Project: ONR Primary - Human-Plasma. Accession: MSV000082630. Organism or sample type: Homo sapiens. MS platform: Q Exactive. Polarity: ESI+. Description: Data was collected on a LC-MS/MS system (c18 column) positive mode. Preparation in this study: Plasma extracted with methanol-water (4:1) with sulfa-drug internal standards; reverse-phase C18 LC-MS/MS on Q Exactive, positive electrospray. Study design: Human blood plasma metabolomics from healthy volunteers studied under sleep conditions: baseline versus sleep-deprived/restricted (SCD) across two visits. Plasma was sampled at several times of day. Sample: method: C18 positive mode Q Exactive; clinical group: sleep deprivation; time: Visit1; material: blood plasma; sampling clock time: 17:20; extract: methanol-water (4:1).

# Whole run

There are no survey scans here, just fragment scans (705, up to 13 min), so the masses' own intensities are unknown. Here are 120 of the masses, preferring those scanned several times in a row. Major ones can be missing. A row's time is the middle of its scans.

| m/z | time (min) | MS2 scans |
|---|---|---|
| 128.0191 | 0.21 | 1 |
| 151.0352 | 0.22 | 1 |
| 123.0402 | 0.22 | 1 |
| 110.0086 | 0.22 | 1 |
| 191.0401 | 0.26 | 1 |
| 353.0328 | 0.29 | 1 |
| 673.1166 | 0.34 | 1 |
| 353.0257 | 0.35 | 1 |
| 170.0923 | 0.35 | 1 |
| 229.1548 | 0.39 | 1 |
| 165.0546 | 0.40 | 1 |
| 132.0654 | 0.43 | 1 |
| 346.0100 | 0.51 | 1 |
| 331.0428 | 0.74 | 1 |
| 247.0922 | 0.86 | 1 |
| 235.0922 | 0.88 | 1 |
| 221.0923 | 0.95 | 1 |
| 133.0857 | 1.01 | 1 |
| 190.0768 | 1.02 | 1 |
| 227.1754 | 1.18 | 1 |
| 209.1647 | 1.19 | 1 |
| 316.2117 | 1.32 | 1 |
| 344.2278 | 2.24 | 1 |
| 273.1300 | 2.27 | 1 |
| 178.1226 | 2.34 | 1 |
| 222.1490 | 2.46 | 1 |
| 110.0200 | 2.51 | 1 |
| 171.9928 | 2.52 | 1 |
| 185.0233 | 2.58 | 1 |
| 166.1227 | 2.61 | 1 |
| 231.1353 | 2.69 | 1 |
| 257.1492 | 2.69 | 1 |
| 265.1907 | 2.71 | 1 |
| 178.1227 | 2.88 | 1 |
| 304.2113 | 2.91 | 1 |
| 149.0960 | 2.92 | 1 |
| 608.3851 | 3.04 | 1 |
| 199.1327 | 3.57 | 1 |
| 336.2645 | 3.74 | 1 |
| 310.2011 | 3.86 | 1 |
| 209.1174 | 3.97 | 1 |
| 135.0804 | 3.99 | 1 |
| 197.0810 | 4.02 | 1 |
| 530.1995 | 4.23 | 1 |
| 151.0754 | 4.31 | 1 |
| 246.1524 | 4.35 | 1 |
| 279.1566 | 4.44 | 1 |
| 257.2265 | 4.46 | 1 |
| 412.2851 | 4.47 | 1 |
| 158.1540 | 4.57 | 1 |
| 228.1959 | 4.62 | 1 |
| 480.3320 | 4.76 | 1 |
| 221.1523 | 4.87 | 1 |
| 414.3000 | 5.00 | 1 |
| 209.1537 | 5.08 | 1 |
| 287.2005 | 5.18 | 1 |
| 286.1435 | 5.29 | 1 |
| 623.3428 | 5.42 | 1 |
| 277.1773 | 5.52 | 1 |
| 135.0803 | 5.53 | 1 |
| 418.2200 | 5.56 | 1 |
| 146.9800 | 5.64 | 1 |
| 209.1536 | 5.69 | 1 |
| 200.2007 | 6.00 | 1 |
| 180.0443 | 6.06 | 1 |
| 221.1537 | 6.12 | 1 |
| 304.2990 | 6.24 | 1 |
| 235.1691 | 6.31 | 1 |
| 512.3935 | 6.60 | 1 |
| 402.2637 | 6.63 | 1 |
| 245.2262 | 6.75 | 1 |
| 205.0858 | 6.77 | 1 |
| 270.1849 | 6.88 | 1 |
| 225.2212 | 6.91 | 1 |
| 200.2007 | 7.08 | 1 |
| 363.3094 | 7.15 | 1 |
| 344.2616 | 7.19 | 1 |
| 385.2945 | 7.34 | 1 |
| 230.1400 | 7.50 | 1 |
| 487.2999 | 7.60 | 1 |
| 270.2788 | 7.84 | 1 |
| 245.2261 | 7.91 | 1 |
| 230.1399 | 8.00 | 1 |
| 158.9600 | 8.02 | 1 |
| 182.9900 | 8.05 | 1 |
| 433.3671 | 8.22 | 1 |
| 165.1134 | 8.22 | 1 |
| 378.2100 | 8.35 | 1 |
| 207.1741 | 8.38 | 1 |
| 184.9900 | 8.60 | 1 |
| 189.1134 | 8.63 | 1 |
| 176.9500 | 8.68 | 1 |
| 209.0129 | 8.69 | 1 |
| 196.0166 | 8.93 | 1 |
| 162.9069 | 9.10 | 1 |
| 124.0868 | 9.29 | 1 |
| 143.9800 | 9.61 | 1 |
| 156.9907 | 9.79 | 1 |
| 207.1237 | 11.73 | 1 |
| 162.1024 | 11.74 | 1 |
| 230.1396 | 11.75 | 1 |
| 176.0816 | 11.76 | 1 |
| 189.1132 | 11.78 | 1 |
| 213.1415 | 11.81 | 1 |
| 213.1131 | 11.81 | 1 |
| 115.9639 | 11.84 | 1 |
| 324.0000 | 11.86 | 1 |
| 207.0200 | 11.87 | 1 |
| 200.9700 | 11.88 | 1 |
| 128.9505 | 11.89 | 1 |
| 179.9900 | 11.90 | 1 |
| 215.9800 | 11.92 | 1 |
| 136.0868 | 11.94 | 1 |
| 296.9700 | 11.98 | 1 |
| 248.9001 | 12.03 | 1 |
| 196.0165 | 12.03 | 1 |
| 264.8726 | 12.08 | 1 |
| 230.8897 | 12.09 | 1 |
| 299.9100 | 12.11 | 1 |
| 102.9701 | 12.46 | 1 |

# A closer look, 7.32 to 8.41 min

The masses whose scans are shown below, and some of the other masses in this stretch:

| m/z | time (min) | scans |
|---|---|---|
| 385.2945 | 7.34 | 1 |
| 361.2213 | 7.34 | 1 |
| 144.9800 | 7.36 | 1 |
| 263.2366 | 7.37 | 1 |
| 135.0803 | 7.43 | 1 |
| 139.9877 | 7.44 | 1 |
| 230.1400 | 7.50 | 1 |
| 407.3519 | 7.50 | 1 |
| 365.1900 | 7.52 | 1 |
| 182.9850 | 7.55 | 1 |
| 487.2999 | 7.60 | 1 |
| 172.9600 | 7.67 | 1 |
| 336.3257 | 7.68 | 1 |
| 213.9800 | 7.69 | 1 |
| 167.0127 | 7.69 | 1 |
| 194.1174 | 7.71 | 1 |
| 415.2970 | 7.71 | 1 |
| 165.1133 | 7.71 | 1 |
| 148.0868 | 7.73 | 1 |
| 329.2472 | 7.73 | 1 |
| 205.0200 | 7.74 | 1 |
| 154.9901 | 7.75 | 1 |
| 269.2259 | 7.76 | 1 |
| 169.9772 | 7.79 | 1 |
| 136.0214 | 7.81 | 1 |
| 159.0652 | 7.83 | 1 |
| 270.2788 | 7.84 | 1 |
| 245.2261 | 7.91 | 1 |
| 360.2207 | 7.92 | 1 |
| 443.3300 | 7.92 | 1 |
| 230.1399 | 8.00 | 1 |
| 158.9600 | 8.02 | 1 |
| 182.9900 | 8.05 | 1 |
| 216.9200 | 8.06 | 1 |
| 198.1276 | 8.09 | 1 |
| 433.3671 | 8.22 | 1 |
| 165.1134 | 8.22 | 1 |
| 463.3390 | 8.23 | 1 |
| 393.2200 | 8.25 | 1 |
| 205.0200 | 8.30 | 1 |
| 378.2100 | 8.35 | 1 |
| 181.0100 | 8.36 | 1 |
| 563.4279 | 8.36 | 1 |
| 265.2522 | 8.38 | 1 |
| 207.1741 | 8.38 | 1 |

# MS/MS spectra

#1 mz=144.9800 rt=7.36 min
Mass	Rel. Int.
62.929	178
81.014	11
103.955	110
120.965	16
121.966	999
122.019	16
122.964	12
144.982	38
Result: Likely inorganic or metal-containing ion. This scan alone may not settle the call.

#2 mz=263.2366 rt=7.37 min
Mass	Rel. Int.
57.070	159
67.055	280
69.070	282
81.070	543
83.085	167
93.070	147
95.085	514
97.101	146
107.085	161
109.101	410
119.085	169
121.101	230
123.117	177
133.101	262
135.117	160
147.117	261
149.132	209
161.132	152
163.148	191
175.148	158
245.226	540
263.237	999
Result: Ion formula C18H31O+; adduct and structure open.
Peak assignments: 57.070: C4H9+ | 67.055: C5H7+ | 69.070: C5H9+ | 81.070: C6H9+ | 83.085: C6H11+ | 93.070: C7H9+ | 95.085: C7H11+ | 97.101: C7H13+ | 107.085: C8H11+ | 109.101: C8H13+ | 119.085: C9H11+ | 121.101: C9H13+ | 123.117: C9H15+ | 133.101: C10H13+ | 135.117: C10H15+ | 147.117: C11H15+ | 149.132: C11H17+ | 161.132: C12H17+ | 163.148: C12H19+ | 175.148: C13H19+ (C5H12O lost) | 245.226: C18H29+ (H2O lost) | 263.237: C18H31O+ precursor

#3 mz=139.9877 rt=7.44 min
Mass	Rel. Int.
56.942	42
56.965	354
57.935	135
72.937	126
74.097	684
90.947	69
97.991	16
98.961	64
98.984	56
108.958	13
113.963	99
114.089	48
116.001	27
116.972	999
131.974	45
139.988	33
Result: Likely inorganic or metal-containing ion.

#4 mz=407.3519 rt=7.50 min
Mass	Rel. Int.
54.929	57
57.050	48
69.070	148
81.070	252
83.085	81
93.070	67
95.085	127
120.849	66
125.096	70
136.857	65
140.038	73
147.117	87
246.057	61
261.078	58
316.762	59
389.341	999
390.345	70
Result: Likely formula C26H46O3 ([M+H]+, ion C26H47O3+).
Peak assignments: 69.070: C5H9+ | 81.070: C6H9+ | 83.085: C6H11+ | 93.070: C7H9+ | 95.085: C7H11+ | 125.096: C8H13O+ | 147.117: C11H15+ | 389.341: C26H45O2+ (H2O lost)
Structure candidates for C26H46O3 [M+H]+, most likely first: 15-(3,4-dimethyl-5-pentylfuran-2-yl)-pentadecanoic acid, CCCCCc1oc(CCCCCCCCCCCCCCC(=O)O)c(C)c1C: 0.37 | 15-(5-hexyl-4-methylfuran-2-yl)pentadecanoic acid, CCCCCCc1oc(CCCCCCCCCCCCCCC(=O)O)cc1C: 0.06 | 5,5-dimethyl-2-octadecanoylcyclohexane-1,3-dione, CCCCCCCCCCCCCCCCCC(=O)C1C(=O)CC(C)(C)CC1=O: 0.05 | 15-(5-heptylfuran-2-yl)pentadecanoic acid, CCCCCCCc1ccc(CCCCCCCCCCCCCCC(=O)O)o1: 0.04 | none of these: 0.48

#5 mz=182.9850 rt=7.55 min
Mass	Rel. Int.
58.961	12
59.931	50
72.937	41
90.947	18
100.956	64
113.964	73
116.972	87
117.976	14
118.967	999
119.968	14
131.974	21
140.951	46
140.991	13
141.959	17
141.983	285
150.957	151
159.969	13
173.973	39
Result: Likely inorganic or metal-containing ion.

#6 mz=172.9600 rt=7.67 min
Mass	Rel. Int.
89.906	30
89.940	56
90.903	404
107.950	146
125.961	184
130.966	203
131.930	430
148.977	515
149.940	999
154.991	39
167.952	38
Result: Likely inorganic or metal-containing ion.

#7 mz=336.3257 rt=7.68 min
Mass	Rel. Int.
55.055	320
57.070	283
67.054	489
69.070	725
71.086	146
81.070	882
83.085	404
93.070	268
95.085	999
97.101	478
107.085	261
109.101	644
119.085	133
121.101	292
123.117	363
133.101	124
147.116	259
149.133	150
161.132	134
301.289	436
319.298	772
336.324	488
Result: Ion formula C22H42NO+; adduct and structure open.
Peak assignments: 55.055: C4H7+ | 57.070: C4H9+ | 67.054: C5H7+ | 69.070: C5H9+ | 71.086: C5H11+ | 81.070: C6H9+ | 83.085: C6H11+ | 93.070: C7H9+ | 95.085: C7H11+ | 97.101: C7H13+ | 107.085: C8H11+ | 109.101: C8H13+ | 119.085: C9H11+ | 121.101: C9H13+ | 123.117: C9H15+ | 133.101: C10H13+ | 147.116: C11H15+ | 149.133: C11H17+ | 161.132: C12H17+ | 301.289: C22H37+ (H2O + NH3 lost) | 319.298: C22H39O+ (NH3 lost) | 336.324: C22H42NO+ precursor

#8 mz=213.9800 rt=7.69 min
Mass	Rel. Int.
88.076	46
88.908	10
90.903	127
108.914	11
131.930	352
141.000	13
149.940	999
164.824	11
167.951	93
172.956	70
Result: Likely inorganic or metal-containing ion.

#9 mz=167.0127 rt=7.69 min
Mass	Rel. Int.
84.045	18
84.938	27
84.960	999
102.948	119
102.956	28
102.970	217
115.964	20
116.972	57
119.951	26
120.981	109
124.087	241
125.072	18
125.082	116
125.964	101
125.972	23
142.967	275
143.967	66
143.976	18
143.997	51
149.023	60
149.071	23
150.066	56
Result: Likely inorganic or metal-containing ion.

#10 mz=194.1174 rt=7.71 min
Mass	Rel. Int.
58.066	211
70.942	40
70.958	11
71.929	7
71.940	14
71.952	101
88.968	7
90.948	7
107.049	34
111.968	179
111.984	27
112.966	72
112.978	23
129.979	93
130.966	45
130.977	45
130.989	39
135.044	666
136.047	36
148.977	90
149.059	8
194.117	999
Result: [M]+ of C11H16NO2; best candidate, uncertain: (4-carboxyphenyl)methyl-trimethylazanium, C[N+](C)(C)Cc1ccc(C(=O)O)cc1.
Peak assignments: 58.066: C3H8N+ | 107.049: C7H7O+ (C4H9NO lost) | 135.044: C8H7O2+ (C3H9N lost) | 194.117: C11H16NO2+ precursor
Structure candidates for C11H16NO2 [M]+, most likely first: (4-carboxyphenyl)methyl-trimethylazanium, C[N+](C)(C)Cc1ccc(C(=O)O)cc1: 0.53 | none of these: 0.47

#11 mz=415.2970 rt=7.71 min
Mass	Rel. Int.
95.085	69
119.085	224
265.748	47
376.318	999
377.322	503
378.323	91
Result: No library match. Formula: undetermined. Low-mass fragments fit 119.085 C9H11+, 95.085 C7H11+.

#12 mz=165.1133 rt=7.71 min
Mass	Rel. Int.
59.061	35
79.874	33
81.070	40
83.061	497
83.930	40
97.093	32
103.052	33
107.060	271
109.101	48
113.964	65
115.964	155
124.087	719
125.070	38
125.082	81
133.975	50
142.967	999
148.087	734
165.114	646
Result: Ion formula probably C8H13N4+.
Peak assignments: 83.061: C4H7N2+ (C4H6N2 lost) | 107.060: C6H7N2+ (C2H6N2 lost) | 124.087: C6H10N3+ (C2H3N lost) | 125.082: C5H9N4+ (C3H4 lost) | 148.087: C8H10N3+ (NH3 lost) | 165.114: C8H13N4+ precursor

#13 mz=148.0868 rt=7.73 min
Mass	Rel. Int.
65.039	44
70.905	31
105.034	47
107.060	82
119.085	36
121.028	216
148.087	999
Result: Ion formula probably C8H10N3+.

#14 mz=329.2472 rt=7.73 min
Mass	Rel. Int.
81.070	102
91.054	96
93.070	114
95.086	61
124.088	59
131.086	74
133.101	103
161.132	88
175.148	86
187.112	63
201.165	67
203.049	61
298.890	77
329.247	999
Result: Probably FA 22:5;O, C22H34O3, as [M+H-H2O]+.
Peak assignments: 81.070: C6H9+ | 91.054: C7H7+ | 93.070: C7H9+ | 95.086: C7H11+ | 131.086: C10H11+ | 133.101: C10H13+ | 161.132: C12H17+ | 175.148: C13H19+ | 187.112: C13H15O+ | 329.247: C22H33O2+ precursor

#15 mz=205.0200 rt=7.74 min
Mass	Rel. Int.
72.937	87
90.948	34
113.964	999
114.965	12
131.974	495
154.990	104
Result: Likely inorganic or metal-containing ion.

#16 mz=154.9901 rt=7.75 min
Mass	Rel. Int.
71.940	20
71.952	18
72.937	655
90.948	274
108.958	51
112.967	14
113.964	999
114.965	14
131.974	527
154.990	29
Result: Likely inorganic or metal-containing ion.

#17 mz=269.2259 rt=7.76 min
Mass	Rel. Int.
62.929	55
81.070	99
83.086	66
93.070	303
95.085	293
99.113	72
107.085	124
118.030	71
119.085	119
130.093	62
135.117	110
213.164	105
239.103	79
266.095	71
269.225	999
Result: Ion formula probably C20H29+.
Peak assignments: 81.070: C6H9+ | 83.086: C6H11+ | 93.070: C7H9+ | 95.085: C7H11+ | 107.085: C8H11+ | 119.085: C9H11+ | 135.117: C10H15+ | 213.164: C16H21+ (C4H8 lost) | 269.225: C20H29+ precursor

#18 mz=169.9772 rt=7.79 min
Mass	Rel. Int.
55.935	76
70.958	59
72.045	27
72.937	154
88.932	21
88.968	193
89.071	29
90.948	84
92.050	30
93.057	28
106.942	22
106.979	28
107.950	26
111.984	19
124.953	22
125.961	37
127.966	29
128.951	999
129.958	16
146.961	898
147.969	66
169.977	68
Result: Likely inorganic or metal-containing ion.

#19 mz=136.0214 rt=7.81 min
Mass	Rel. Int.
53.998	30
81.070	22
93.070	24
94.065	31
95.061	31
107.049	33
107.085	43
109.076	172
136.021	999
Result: Likely inorganic or metal-containing ion. This scan alone may not settle the call.

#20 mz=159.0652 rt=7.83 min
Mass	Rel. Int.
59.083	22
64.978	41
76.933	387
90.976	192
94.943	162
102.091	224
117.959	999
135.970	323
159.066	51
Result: Likely inorganic or metal-containing ion.

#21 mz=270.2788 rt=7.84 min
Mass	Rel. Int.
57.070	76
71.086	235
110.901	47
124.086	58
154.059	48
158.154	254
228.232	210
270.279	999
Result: Likely formula C17H35NO ([M+H]+, ion C17H36NO+).
Peak assignments: 57.070: C4H9+ | 71.086: C5H11+ | 158.154: C9H20NO+ | 228.232: C14H30NO+ (C3H6 lost) | 270.279: C17H36NO+ precursor
Structure candidates for C17H35NO [M+H]+, most likely first: N,N-bis(2-ethylhexyl)formamide, CCCCC(CC)CN(C=O)CC(CC)CCCC: 0.28 | N,N-dioctylformamide, CCCCCCCCN(C=O)CCCCCCCC: 0.06 | N-octylnonanamide, CCCCCCCCNC(=O)CCCCCCCC: 0.04 | none of these: 0.62

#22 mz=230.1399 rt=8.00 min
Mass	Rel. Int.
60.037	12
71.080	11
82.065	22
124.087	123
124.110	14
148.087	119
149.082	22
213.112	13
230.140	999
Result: Ion formula C12H16N5+; adduct and structure open. Class: Diazines.
Peak assignments: 82.065: C5H8N+ | 124.087: C6H10N3+ | 148.087: C8H10N3+ (C4H6N2 lost) | 149.082: C7H9N4+ (C5H7N lost) | 230.140: C12H16N5+ precursor

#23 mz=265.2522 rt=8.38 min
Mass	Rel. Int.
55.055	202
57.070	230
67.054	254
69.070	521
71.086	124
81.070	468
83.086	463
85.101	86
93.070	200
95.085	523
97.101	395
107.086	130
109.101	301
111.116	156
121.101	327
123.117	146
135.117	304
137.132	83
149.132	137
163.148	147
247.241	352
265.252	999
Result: C18H34O2, seen as [M+H-H2O]+: FA 18:1. Double-bond position and branching are not determined.
Peak assignments: 55.055: C4H7+ | 57.070: C4H9+ | 67.054: C5H7+ | 69.070: C5H9+ | 71.086: C5H11+ | 81.070: C6H9+ | 83.086: C6H11+ | 85.101: C6H13+ | 93.070: C7H9+ | 95.085: C7H11+ | 97.101: C7H13+ | 107.086: C8H11+ | 109.101: C8H13+ | 111.116: C8H15+ | 121.101: C9H13+ | 123.117: C9H15+ | 135.117: C10H15+ | 137.132: C10H17+ | 149.132: C11H17+ | 163.148: C12H19+ | 247.241: C18H31+ (H2O lost) | 265.252: C18H33O+ precursor

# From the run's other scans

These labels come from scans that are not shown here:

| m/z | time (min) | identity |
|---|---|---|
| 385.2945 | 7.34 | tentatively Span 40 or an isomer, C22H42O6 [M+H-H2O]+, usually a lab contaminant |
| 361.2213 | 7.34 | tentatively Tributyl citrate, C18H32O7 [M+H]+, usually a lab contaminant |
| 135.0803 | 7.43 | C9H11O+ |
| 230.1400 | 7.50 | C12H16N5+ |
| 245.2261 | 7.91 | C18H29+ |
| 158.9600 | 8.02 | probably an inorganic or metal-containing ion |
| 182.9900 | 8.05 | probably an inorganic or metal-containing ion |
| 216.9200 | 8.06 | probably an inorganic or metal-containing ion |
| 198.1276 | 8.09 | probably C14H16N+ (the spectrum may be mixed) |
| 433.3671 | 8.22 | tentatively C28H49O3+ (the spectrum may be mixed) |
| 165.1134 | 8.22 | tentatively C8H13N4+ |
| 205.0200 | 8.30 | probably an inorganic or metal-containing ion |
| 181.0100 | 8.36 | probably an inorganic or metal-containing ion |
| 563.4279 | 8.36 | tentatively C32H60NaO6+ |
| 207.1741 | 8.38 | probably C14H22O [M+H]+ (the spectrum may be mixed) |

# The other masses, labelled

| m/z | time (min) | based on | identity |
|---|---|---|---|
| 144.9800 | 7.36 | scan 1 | probably an inorganic or metal-containing ion |
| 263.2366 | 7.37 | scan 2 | C18H31O+ |
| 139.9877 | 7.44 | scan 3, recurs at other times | probably an inorganic or metal-containing ion (perhaps background, or a peak's tail) |
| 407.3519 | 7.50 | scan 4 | probably C26H46O3 [M+H]+ |
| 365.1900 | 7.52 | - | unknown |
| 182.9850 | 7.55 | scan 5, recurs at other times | probably an inorganic or metal-containing ion (perhaps background, or a peak's tail) |
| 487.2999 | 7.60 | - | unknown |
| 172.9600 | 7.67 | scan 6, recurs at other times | probably an inorganic or metal-containing ion (perhaps background, or a peak's tail) |
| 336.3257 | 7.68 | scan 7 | C22H42NO+ |
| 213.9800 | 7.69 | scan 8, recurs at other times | probably an inorganic or metal-containing ion (perhaps background, or a peak's tail) |
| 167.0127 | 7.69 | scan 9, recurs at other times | probably an inorganic or metal-containing ion (perhaps background, or a peak's tail) |
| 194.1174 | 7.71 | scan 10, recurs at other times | tentatively (4-carboxyphenyl)methyl-trimethylazanium, C11H16NO2 [M]+, usually a lab contaminant (perhaps background, or a peak's tail) |
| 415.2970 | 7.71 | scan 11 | unknown |
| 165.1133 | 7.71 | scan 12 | tentatively C8H13N4+ |
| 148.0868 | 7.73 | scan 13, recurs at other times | tentatively C8H10N3+ (perhaps background, or a peak's tail) |
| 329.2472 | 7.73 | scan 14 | likely FA 22:5;O, C22H34O3 [M+H-H2O]+ |
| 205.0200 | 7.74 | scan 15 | probably an inorganic or metal-containing ion |
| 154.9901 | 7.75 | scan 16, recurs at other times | probably an inorganic or metal-containing ion (perhaps background, or a peak's tail) |
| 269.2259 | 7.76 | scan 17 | tentatively C20H29+ |
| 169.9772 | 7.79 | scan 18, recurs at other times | probably an inorganic or metal-containing ion (perhaps background, or a peak's tail) |
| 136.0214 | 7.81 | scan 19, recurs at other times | probably an inorganic or metal-containing ion (perhaps background, or a peak's tail) |
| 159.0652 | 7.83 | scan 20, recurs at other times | probably an inorganic or metal-containing ion (perhaps background, or a peak's tail) |
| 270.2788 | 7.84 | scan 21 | probably C17H35NO [M+H]+ |
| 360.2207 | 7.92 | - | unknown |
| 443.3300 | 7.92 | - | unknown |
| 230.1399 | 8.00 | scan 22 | C12H16N5+ |
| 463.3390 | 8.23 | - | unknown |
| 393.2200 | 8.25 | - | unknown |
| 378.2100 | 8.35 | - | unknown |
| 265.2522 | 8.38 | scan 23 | putatively FA 18:1, C18H34O2 [M+H-H2O]+ |